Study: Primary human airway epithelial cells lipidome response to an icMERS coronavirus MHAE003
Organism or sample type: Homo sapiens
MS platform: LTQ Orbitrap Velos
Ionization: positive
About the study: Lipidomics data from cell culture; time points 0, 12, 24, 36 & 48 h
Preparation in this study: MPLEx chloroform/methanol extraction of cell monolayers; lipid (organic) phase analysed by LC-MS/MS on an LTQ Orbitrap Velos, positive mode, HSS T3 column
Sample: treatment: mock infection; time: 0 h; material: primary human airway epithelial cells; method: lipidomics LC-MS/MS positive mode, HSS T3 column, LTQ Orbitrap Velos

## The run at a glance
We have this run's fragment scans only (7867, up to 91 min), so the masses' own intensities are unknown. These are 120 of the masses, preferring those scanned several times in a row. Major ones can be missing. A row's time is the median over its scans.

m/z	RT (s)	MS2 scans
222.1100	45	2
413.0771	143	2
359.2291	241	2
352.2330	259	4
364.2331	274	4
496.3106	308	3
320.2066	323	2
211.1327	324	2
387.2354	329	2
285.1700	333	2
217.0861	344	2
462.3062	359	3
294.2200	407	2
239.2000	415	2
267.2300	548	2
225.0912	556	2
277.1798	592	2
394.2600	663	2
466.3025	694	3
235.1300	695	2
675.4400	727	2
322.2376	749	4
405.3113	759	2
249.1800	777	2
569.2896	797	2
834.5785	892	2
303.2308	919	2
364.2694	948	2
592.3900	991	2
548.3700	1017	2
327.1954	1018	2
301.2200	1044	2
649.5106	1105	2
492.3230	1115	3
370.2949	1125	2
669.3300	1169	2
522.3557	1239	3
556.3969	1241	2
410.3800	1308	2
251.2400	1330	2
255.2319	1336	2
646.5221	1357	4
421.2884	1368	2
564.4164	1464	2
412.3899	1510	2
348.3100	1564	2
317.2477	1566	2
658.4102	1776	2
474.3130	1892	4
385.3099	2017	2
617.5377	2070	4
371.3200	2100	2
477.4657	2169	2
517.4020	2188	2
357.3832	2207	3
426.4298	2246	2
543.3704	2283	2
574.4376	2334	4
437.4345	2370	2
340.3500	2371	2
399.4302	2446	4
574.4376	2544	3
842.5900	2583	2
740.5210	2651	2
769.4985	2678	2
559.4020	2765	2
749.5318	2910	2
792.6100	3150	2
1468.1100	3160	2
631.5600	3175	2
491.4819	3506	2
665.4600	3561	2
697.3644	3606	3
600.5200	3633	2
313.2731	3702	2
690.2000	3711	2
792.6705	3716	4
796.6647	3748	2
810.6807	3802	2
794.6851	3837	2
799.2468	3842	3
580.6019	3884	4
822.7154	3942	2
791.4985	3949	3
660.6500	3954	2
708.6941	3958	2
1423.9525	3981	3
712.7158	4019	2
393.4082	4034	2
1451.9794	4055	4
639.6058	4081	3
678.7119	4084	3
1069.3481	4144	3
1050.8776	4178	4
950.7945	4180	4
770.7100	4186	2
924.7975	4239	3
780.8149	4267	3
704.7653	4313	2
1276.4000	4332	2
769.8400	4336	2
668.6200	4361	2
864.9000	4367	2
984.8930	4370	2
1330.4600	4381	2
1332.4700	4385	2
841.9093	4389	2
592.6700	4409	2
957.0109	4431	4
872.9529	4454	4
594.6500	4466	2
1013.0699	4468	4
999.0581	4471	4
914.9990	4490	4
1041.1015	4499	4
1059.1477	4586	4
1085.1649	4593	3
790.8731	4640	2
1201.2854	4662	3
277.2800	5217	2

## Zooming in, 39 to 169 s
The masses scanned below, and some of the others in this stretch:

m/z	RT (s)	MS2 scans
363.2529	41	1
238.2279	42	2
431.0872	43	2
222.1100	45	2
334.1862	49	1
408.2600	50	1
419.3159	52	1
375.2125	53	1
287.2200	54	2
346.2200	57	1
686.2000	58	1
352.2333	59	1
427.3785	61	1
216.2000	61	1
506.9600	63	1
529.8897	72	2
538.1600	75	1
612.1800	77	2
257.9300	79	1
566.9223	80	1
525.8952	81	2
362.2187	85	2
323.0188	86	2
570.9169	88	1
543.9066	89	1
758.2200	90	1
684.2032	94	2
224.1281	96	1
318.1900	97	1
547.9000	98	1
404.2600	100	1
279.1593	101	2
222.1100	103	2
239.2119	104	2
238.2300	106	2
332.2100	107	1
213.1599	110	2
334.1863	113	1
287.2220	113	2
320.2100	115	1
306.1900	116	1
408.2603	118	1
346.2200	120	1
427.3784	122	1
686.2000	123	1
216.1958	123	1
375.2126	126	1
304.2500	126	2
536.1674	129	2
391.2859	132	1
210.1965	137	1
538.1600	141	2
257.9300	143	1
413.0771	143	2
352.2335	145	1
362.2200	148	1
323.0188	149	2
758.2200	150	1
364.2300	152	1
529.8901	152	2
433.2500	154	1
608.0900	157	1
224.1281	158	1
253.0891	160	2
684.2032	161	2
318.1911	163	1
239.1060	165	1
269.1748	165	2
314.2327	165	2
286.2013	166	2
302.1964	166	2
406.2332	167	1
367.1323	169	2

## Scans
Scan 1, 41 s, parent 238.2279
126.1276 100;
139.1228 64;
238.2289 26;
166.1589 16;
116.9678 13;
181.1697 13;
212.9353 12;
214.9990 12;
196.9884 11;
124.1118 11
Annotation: Low-mass fragments fit 166.1589 C11H20N+, 139.1228 C8H15N2+, 126.1276 C8H16N+, 124.1118 C8H14N+. Candidate ion formulas, none certain: C14H28N3+ 0.20.

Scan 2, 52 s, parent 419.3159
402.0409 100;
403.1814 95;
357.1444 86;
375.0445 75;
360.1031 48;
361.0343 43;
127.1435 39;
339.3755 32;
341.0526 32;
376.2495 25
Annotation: Best ion formula, uncertain: C26H43O4+. Much of the strong signal is not assigned to this ion.

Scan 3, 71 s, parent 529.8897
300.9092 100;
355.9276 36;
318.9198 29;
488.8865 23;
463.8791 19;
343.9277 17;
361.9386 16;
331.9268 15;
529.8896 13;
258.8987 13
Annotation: Likely inorganic or metal-containing ion. Confidence 0.80.

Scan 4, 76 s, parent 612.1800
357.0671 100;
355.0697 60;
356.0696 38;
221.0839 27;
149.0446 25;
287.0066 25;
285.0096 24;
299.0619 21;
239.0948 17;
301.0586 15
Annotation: Likely siloxane background ion. A better scan would help confirm this. Confidence 0.76.

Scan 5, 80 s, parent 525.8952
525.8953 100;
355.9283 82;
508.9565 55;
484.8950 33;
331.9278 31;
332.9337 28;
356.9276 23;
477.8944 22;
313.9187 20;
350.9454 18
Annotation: Likely inorganic or metal-containing ion. Confidence 0.80.

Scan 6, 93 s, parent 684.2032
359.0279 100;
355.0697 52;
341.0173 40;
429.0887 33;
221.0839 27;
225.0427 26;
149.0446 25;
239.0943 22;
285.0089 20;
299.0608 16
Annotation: Likely siloxane background ion. Confidence 0.95.

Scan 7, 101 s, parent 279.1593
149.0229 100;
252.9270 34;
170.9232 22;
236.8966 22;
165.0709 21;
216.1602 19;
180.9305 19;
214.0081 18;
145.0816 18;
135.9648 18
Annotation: Best ion formula, uncertain: C16H23O4+.

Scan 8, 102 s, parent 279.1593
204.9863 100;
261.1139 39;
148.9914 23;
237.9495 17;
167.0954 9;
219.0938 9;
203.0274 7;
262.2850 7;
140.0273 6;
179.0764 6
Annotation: Best ion formula, uncertain: C16H23O4+. A better scan would help confirm this. Much of the strong signal is not assigned to this ion.

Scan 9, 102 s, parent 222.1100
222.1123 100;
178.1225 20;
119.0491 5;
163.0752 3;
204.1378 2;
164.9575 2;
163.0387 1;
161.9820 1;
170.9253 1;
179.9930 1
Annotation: Ion C12H16NO3+, likely [M+H]+ of C12H15NO3; structure open. Confidence 0.87.
Peaks: 119.0491 = C8H7O+; 163.0387 = C9H7O3+ (C3H9N lost); 163.0752 = C10H11O2+ (C2H5NO lost); 178.1225 = C11H16NO+ (CO2 lost); 222.1123 = C12H16NO3+ precursor

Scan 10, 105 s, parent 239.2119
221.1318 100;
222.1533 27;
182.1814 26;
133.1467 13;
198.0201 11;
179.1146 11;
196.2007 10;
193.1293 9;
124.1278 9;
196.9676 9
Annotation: Composition C14H27N2O+; not identified further. A better scan would help confirm this. Much of the strong signal is not assigned to this ion.

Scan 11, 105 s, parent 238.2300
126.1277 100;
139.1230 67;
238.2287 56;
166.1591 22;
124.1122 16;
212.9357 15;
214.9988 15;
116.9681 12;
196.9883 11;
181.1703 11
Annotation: Unknown.

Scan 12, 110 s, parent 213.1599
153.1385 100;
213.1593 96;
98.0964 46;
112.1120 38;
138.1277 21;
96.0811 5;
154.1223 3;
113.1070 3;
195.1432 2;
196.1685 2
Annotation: Ion C11H21N2O2+, likely [M+H]+ of C11H20N2O2; structure open. Confidence 0.90.
Peaks: 96.0811 = C6H10N+; 98.0964 = C6H12N+; 112.1120 = C7H14N+; 138.1277 = C9H16N+ (C2H5NO2 lost); 153.1385 = C9H17N2+ (C2H4O2 lost); 213.1593 = C11H21N2O2+ precursor

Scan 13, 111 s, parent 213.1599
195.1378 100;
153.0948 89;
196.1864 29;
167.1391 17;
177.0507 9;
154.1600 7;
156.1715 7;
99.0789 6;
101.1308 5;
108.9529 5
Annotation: Composition C11H21N2O2+; not identified further. A better scan would help confirm this. Much of the strong signal is not assigned to this ion.

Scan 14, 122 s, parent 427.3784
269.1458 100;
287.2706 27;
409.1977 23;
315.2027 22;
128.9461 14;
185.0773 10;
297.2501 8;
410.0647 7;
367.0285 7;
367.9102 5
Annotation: Best ion formula, uncertain: C26H51O4+. A better scan would help confirm this. Much of the strong signal is not assigned to this ion.

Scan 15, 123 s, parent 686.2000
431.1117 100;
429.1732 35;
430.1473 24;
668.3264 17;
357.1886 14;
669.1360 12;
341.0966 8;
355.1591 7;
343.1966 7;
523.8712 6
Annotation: Likely siloxane background ion. A better scan would help confirm this. Confidence 0.93.

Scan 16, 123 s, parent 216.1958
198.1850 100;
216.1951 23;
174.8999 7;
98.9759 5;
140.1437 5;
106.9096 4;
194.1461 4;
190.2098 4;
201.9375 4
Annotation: Composition C12H26NO2+; not identified further. Confidence 0.96.
Peaks: 140.1437 = C9H18N+ (C3H8O2 lost); 198.1850 = C12H24NO+ (H2O lost); 216.1951 = C12H26NO2+ precursor

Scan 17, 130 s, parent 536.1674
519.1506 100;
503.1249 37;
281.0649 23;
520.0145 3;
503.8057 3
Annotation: Likely siloxane background ion. A better scan would help confirm this. Confidence 0.93.

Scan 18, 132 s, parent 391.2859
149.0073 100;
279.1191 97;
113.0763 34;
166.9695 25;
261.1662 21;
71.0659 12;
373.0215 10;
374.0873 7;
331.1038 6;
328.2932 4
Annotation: Best ion formula, uncertain: C24H39O4+. A better scan would help confirm this. Much of the strong signal is not assigned to this ion.

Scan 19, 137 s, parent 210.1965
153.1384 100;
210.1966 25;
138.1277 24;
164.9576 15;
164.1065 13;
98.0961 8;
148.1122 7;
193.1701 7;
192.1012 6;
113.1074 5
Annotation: Ion C12H24N3+, likely [M+H]+ of C12H23N3; structure open. A better scan would help confirm this. Confidence 0.77.
Peaks: 98.0961 = C6H12N+; 113.1074 = C6H13N2+ (C6H11N lost); 138.1277 = C9H16N+ (C3H8N2 lost); 153.1384 = C9H17N2+ (C3H7N lost); 193.1701 = C12H21N2+ (NH3 lost); 210.1966 = C12H24N3+ precursor

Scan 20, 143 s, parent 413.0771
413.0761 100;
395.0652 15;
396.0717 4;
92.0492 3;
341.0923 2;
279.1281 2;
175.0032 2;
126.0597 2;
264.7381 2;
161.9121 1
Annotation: Precursor loses H2O to 395.0652. Low-mass fragments fit 92.0492 C6H6N+.

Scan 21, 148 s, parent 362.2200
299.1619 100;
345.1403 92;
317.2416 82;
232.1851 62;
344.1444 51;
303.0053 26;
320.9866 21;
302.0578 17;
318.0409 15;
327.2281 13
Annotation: No annotation.

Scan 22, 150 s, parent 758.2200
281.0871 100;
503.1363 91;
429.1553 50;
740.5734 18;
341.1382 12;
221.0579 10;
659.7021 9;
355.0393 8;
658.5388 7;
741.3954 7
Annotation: Likely siloxane background ion. A better scan would help confirm this. Confidence 0.93.

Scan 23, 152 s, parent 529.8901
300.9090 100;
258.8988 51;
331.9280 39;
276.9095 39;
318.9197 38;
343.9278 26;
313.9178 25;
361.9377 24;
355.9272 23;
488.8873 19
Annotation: Likely inorganic or metal-containing ion. Confidence 0.80.

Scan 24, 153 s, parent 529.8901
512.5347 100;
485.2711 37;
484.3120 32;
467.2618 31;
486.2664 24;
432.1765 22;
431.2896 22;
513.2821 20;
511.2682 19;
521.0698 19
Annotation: Likely inorganic or metal-containing ion. A better scan would help confirm this. Confidence 0.78.

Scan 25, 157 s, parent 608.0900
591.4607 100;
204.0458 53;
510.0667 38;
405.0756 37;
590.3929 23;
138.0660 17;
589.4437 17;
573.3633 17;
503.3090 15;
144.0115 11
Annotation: Best ion formula, uncertain: C17H28N3O17P2+. Much of the strong signal is not assigned to this ion.

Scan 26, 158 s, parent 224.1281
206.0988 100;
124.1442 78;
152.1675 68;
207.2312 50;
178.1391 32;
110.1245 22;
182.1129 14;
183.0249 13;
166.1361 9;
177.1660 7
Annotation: Best ion formula, uncertain: C12H18NO3+. A better scan would help confirm this. Much of the strong signal is not assigned to this ion.

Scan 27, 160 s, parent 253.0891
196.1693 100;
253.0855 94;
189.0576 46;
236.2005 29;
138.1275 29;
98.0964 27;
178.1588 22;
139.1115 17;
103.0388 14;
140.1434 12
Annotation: Low-mass fragments fit 103.0388 C4H7O3+.

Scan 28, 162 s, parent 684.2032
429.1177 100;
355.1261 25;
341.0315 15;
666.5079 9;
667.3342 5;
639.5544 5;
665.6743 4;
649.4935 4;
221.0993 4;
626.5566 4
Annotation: Likely siloxane background ion. A better scan would help confirm this. Confidence 0.93.

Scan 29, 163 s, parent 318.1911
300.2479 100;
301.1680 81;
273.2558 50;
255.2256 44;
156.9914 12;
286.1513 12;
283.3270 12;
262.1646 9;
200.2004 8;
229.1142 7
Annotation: Best ion formula, uncertain: C15H28NO6+. A better scan would help confirm this. Much of the strong signal is not assigned to this ion.

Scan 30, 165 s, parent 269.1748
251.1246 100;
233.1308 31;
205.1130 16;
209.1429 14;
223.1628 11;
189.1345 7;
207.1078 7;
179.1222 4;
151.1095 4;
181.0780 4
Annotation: Composition C15H25O4+; not identified further. A better scan would help confirm this. Much of the strong signal is not assigned to this ion.

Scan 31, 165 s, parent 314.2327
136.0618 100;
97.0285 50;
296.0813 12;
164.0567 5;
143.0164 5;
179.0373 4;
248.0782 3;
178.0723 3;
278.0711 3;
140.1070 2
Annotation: Best ion formula, uncertain: C17H32NO4+. A better scan would help confirm this.

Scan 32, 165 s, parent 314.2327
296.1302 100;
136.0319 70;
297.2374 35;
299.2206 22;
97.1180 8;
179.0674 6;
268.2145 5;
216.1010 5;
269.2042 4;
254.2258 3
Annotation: Best ion formula, uncertain: C17H32NO4+. A better scan would help confirm this. Much of the strong signal is not assigned to this ion.

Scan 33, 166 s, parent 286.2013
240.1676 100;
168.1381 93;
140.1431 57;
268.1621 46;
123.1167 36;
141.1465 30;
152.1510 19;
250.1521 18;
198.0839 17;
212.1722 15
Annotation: Composition C15H28NO4+; not identified further. A better scan would help confirm this.

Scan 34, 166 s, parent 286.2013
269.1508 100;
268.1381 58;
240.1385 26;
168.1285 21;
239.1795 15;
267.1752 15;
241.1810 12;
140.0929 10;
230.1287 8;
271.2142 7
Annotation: Composition C15H28NO4+; not identified further. A better scan would help confirm this. Much of the strong signal is not assigned to this ion.

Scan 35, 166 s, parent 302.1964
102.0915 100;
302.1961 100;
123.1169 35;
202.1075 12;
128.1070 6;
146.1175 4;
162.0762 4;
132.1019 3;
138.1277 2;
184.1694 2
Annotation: Tentatively CC1(C)CC(OC(=O)CCC(=O)O)CC(C)(C)N1CCO or a related isomer (C15H27NO5, [M+H]+). Confidence 0.50.
Peaks: 102.0915 = C5H12NO+; 123.1169 = C9H15+; 128.1070 = C7H14NO+; 146.1175 = C7H16NO2+; 162.0762 = C6H12NO4+; 202.1075 = C9H16NO4+; 302.1961 = C15H28NO5+ precursor

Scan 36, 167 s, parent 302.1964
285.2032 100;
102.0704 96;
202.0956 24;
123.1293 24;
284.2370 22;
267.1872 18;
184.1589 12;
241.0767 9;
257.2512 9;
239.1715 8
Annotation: Composition C15H28NO5+; not identified further. A better scan would help confirm this. Much of the strong signal is not assigned to this ion.

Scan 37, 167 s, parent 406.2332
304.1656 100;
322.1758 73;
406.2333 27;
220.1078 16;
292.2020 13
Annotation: Candidate ion formulas, none certain: C21H32N3O5+ 0.58. If right, neutral C21H31N3O5, [M+H]+. If C21H32N3O5+: peaks explained: 322.1758 C16H24N3O4+, 304.1656 C16H22N3O3+, 292.2020 C16H26N3O2+, 220.1078 C11H14N3O2+.

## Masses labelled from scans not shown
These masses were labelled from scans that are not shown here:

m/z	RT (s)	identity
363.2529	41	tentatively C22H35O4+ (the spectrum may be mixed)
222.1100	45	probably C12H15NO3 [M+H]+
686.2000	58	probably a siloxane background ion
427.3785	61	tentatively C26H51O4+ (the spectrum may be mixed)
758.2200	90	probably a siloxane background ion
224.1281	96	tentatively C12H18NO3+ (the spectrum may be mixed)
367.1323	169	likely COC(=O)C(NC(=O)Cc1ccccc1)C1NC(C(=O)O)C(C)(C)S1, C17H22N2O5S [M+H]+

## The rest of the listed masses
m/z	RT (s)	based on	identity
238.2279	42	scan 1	unassigned
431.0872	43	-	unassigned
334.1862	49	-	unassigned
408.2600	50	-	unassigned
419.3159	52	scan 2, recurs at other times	tentatively C26H43O4+ (the spectrum may be mixed) (perhaps background, or a peak's tail)
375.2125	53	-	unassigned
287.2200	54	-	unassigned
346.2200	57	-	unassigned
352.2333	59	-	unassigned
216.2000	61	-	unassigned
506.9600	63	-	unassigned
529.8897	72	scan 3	probably an inorganic or metal-containing ion
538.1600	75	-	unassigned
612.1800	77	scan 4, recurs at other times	probably a siloxane background ion (perhaps background, or a peak's tail)
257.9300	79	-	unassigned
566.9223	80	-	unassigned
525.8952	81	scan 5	probably an inorganic or metal-containing ion
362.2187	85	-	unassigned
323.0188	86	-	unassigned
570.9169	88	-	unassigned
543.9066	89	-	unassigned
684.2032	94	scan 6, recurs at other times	probably a siloxane background ion (perhaps background, or a peak's tail)
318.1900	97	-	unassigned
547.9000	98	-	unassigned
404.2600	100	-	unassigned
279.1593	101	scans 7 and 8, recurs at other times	tentatively C16H23O4+ (perhaps background, or a peak's tail)
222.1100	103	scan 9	probably C12H15NO3 [M+H]+
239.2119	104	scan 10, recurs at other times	probably C14H27N2O+ (the spectrum may be mixed) (perhaps background, or a peak's tail)
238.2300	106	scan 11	unassigned
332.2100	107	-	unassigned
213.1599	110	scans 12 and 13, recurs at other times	probably C11H20N2O2 [M+H]+ (perhaps background, or a peak's tail)
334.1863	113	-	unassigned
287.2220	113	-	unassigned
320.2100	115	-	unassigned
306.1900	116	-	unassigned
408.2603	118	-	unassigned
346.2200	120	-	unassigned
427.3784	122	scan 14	tentatively C26H51O4+ (the spectrum may be mixed)
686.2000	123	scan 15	probably a siloxane background ion
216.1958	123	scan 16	C12H26NO2+
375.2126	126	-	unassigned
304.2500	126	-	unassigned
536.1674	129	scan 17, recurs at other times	probably a siloxane background ion (perhaps background, or a peak's tail)
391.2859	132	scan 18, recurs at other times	tentatively C24H39O4+ (the spectrum may be mixed) (perhaps background, or a peak's tail)
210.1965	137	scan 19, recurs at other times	probably C12H23N3 [M+H]+ (perhaps background, or a peak's tail)
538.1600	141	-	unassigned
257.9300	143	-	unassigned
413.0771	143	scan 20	unassigned
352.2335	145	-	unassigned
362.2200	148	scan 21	unassigned
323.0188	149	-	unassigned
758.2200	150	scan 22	probably a siloxane background ion
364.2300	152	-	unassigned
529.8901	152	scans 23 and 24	probably an inorganic or metal-containing ion
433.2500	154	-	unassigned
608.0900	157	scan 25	tentatively C17H28N3O17P2+ (the spectrum may be mixed)
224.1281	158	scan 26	tentatively C12H18NO3+ (the spectrum may be mixed)
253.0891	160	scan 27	unassigned
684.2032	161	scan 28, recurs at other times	probably a siloxane background ion (perhaps background, or a peak's tail)
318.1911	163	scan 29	tentatively C15H28NO6+ (the spectrum may be mixed)
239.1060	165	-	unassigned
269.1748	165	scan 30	probably C15H25O4+ (the spectrum may be mixed)
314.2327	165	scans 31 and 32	tentatively C17H32NO4+
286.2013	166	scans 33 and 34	probably C15H28NO4+
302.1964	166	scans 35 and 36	tentatively CC1(C)CC(OC(=O)CCC(=O)O)CC(C)(C)N1CCO or an isomer, C15H27NO5 [M+H]+, usually a lab contaminant
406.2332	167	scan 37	unassigned